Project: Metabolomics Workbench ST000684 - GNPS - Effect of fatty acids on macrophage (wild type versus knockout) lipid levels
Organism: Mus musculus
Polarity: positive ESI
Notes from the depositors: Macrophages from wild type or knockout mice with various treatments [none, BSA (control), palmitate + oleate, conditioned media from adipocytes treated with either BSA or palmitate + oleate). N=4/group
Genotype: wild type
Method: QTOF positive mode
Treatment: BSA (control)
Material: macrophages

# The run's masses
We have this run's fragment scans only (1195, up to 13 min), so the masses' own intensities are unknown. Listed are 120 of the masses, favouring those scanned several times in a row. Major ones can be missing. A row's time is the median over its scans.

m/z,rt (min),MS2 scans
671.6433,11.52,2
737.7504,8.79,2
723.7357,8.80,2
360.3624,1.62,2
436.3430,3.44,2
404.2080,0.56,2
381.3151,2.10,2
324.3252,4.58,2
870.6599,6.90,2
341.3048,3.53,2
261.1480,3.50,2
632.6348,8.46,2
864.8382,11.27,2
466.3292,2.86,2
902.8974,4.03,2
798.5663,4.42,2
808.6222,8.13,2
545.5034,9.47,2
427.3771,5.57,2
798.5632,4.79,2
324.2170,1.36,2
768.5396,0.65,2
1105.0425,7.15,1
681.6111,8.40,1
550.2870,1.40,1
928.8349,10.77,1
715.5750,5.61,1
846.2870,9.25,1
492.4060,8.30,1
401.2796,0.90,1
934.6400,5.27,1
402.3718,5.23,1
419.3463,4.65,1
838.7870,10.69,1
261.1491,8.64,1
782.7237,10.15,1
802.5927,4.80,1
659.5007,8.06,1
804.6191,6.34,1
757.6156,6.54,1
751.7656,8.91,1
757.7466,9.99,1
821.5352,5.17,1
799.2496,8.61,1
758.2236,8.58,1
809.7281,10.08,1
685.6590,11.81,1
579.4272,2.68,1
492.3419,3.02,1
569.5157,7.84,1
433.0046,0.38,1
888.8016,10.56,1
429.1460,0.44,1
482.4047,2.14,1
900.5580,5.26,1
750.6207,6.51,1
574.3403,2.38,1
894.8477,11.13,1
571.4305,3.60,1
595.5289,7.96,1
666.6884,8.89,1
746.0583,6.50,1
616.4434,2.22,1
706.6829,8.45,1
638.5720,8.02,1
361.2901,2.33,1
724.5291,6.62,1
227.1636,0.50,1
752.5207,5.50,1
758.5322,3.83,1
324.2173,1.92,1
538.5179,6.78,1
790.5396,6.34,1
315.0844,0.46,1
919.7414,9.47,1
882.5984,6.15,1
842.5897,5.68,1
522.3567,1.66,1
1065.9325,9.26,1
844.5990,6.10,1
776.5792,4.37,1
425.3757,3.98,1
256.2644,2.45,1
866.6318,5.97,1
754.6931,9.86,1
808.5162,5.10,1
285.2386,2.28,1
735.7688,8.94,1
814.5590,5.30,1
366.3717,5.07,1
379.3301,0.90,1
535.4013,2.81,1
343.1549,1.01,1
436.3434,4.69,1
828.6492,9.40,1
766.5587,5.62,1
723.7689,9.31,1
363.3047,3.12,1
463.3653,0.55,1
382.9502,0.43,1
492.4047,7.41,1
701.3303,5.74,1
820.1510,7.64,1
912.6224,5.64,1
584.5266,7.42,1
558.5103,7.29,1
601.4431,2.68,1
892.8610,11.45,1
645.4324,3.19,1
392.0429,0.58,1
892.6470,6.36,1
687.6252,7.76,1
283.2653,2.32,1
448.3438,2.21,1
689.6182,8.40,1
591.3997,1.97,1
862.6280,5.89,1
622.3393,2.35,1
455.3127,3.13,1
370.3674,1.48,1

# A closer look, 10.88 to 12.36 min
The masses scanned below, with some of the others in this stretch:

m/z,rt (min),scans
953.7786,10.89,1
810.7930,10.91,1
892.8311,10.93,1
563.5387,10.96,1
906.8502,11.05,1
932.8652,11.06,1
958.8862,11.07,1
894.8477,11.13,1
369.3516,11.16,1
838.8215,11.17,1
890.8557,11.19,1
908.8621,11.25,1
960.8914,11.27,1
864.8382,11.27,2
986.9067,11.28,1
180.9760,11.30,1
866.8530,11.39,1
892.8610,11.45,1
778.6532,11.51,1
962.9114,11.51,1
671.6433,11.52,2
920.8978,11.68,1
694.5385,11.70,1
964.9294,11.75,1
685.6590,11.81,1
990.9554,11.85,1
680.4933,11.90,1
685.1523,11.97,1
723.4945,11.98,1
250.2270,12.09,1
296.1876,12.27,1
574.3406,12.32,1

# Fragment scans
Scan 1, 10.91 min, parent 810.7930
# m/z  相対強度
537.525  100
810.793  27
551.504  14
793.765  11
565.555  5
Tentative composition C51H104NO5+.
Annotated peaks:
  810.793 C51H104NO5+ (precursor)
  793.765 C51H101O5+ (loss of NH3)
  565.555 C37H73O3+
  537.525 C35H69O3+

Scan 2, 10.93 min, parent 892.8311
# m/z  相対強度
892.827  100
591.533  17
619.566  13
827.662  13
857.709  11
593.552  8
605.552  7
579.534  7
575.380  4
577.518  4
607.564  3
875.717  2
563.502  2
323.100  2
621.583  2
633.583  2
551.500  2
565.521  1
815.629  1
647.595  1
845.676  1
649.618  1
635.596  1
Lipid: TG 53:1 (C56H106O6, [M+NH4]+).
Annotated peaks:
  892.827 C56H110NO6+ (precursor)
  647.595 C42H79O4+
  633.583 C41H77O4+
  621.583 C40H77O4+
  619.566 C40H75O4+
  607.564 C39H75O4+
  605.552 C39H73O4+
  593.552 C38H73O4+
  591.533 C38H71O4+
  579.534 C37H71O4+
  577.518 C37H69O4+
  565.521 C36H69O4+
  563.502 C36H67O4+
  551.500 C35H67O4+

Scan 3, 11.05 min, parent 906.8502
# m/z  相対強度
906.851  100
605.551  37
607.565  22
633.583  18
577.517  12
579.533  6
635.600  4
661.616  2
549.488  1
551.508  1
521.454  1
Lipid: TG 54:1 (C57H108O6, [M+NH4]+). Only the total of carbons and double bonds is known.
Annotated peaks:
  906.851 C57H112NO6+ (precursor)
  661.616 C43H81O4+
  635.600 C41H79O4+
  633.583 C41H77O4+
  607.565 C39H75O4+
  605.551 C39H73O4+
  579.533 C37H71O4+
  577.517 C37H69O4+

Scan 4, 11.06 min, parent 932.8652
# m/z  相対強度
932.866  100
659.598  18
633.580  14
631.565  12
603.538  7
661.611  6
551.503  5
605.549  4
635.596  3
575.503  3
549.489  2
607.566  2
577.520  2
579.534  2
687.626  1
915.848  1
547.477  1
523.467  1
Level 3: TG 56:2 | C59H110O6 | [M+NH4]+.
Annotated peaks:
  932.866 C59H114NO6+ (precursor)
  687.626 C45H83O4+
  661.611 C43H81O4+
  659.598 C43H79O4+
  635.596 C41H79O4+
  633.580 C41H77O4+
  631.565 C41H75O4+
  607.566 C39H75O4+
  605.549 C39H73O4+
  603.538 C39H71O4+
  579.534 C37H71O4+
  577.520 C37H69O4+
  575.503 C37H67O4+
  551.503 C35H67O4+
  549.489 C35H65O4+

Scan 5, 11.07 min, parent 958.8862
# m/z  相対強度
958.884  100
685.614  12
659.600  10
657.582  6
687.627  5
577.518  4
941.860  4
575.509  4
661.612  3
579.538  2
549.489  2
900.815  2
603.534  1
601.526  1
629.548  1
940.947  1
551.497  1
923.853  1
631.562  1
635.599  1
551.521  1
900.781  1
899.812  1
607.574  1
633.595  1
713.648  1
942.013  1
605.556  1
Ion formula C61H116NO6+; adduct and structure open.
Annotated peaks:
  958.884 C61H116NO6+ (precursor)
  941.860 C61H113O6+ (loss of NH3)
  900.815 C58H108O6+•
  899.812 C58H107O6+ (loss of C3H9N)
  713.648 C47H85O4+
  687.627 C45H83O4+
  685.614 C45H81O4+
  661.612 C43H81O4+
  659.600 C43H79O4+
  657.582 C43H77O4+
  635.599 C41H79O4+
  631.562 C41H75O4+
  629.548 C41H73O4+
  603.534 C39H71O4+
  579.538 C37H71O4+
  577.518 C37H69O4+
  549.489 C35H65O4+

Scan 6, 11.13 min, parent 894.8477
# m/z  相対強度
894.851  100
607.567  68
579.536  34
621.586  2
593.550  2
Lipid: TG 53:0 (C56H108O6, [M+NH4]+).
Annotated peaks:
  894.851 C56H112NO6+ (precursor)
  607.567 C39H75O4+
  579.536 C37H71O4+

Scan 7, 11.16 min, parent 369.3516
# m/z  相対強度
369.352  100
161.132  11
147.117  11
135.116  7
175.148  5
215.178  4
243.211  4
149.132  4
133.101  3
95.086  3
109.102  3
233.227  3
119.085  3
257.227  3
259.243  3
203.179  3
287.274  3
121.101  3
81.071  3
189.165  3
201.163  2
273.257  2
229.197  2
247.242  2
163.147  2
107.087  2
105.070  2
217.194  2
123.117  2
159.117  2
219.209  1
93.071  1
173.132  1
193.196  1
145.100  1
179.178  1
Ion formula C27H45+; adduct and structure open. Likely class: Steroids and steroid derivatives.
Annotated peaks:
  369.352 C27H45+ (precursor)
  287.274 C21H35+ (loss of C6H10)
  273.257 C20H33+ (loss of C7H12)
  259.243 C19H31+
  257.227 C19H29+
  247.242 C18H31+
  243.211 C18H27+
  233.227 C17H29+
  217.194 C16H25+
  215.178 C16H23+
  203.179 C15H23+
  201.163 C15H21+
  193.196 C14H25+
  189.165 C14H21+
  175.148 C13H19+
  173.132 C13H17+
  163.147 C12H19+
  161.132 C12H17+
  159.117 C12H15+
  149.132 C11H17+
  147.117 C11H15+
  135.116 C10H15+
  133.101 C10H13+
  123.117 C9H15+
  121.101 C9H13+
  119.085 C9H11+
  109.102 C8H13+
  107.087 C8H11+
  105.070 C8H9+
  95.086 C7H11+
  81.071 C6H9+

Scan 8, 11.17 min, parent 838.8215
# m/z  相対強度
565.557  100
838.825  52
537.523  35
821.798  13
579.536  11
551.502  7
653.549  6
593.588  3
Tentative composition C53H108NO5+.
Annotated peaks:
  838.825 C53H108NO5+ (precursor)
  821.798 C53H105O5+ (loss of NH3)
  565.557 C37H73O3+
  537.523 C35H69O3+

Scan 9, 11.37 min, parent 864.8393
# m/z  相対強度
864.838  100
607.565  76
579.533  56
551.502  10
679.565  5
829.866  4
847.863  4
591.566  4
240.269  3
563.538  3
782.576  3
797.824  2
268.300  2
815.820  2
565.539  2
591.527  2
Tentative composition C55H110NO5+.
Annotated peaks:
  864.838 C55H110NO5+ (precursor)
  607.565 C39H75O4+
  579.533 C37H71O4+
  551.502 C35H67O4+

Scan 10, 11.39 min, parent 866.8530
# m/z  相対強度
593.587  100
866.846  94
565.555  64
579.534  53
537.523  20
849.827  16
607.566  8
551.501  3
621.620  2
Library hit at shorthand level: TG O-52:0 | C55H108O5 | [M+NH4]+.
Annotated peaks:
  866.846 C55H112NO5+ (precursor)
  593.587 C39H77O3+
  565.555 C37H73O3+

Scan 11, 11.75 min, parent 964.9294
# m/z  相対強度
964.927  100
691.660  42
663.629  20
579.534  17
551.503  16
triacylglycerol; TG 58:0; C61H118O6; [M+NH4]+. Only the total of carbons and double bonds is known.
Annotated peaks:
  964.927 C61H122NO6+ (precursor)
  691.660 C45H87O4+
  663.629 C43H83O4+
  579.534 C37H71O4+
  551.503 C35H67O4+

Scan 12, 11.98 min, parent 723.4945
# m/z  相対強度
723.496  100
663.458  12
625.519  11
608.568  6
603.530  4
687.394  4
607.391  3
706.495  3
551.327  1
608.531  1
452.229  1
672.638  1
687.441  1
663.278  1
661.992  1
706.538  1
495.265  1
Tentative composition C39H73NaO8P+. This ion alone may not settle the call.

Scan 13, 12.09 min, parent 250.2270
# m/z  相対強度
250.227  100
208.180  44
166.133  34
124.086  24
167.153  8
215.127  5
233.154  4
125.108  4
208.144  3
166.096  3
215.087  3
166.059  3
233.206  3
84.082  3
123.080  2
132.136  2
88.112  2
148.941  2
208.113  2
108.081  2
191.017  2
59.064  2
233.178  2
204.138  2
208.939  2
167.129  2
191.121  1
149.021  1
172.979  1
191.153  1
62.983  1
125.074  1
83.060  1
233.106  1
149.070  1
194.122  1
Ion C15H28N3+, likely [M+H]+ of C15H27N3; structure open.
Annotated peaks:
  250.227 C15H28N3+ (precursor)
  208.180 C12H22N3+ (loss of C3H6)
  166.133 C9H16N3+ (loss of C6H12)
  125.108 C7H13N2+
  124.086 C6H10N3+
  108.081 C7H10N+
  88.112 C5H14N+

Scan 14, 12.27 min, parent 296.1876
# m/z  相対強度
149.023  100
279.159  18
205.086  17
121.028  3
Likely Dibutyl phthalate, CCCCOC(=O)c1ccccc1C(=O)OCCCC or a close isomer (C16H22O4, [M+NH4]+). Likely class: Benzene and substituted derivatives.
Annotated peaks:
  279.159 C16H23O4+ (loss of NH3)
  149.023 C8H5O3+
Ranked candidates for C16H22O4 [M+NH4]+:
  Dibutyl phthalate, CCCCOC(=O)c1ccccc1C(=O)OCCCC (45%)
  Diisobutyl phthalate, CC(C)COC(=O)c1ccccc1C(=O)OCC(C)C (3%)
  something else (52%)

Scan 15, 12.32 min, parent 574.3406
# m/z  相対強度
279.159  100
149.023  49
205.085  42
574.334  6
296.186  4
Comes out with scan 14, and the two masses fit one molecule, C16H22O4, as [M+NH4]+ there and [2M+NH4]+ here. Tentatively Dibutyl phthalate, CCCCOC(=O)c1ccccc1C(=O)OCCCC or a related isomer (C16H22O4, [2M+NH4]+). This ion alone may not settle the call.
Annotated peaks:
  574.334 C32H48NO8+ (precursor)
  279.159 C16H23O4+
  205.085 C12H13O3+
  149.023 C8H5O3+

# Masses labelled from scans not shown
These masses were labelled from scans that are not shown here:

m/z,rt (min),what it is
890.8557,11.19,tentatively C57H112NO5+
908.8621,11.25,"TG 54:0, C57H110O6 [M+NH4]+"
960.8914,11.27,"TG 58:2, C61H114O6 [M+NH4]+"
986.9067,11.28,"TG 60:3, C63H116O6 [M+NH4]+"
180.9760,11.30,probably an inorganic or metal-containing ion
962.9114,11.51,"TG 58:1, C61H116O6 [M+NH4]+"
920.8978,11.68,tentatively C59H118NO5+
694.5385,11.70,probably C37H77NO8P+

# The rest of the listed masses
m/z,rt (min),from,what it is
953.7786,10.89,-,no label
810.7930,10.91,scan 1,tentatively C51H104NO5+
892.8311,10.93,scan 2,"TG 53:1, C56H106O6 [M+NH4]+"
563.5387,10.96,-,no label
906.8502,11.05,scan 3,"TG 54:1, C57H108O6 [M+NH4]+"
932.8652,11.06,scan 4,"TG 56:2, C59H110O6 [M+NH4]+"
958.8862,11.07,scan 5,C61H116NO6+
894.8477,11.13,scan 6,"TG 53:0, C56H108O6 [M+NH4]+"
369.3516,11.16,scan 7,C27H45+
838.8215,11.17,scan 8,tentatively C53H108NO5+
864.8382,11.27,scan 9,tentatively C55H110NO5+
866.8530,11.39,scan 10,"putatively TG O-52:0, C55H108O5 [M+NH4]+"
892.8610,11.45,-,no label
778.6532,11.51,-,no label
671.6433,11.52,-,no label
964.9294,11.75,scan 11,"TG 58:0, C61H118O6 [M+NH4]+"
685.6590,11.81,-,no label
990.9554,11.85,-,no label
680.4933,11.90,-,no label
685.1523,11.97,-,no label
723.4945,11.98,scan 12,tentatively C39H73NaO8P+
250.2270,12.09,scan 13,probably C15H27N3 [M+H]+
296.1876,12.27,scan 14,"likely Dibutyl phthalate or an isomer, C16H22O4 [M+NH4]+, usually a lab contaminant"
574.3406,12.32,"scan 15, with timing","probably [2M+NH4]+ of the molecule that gives 296.1876 (likely Dibutyl phthalate or an isomer), usually a lab contaminant"

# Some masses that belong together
- At 12.27 min, 2 masses probably come from one molecule, likely Dibutyl phthalate or an isomer (C16H22O4), usually a lab contaminant: 296.1876 [M+NH4]+ and 574.3406 [2M+NH4]+.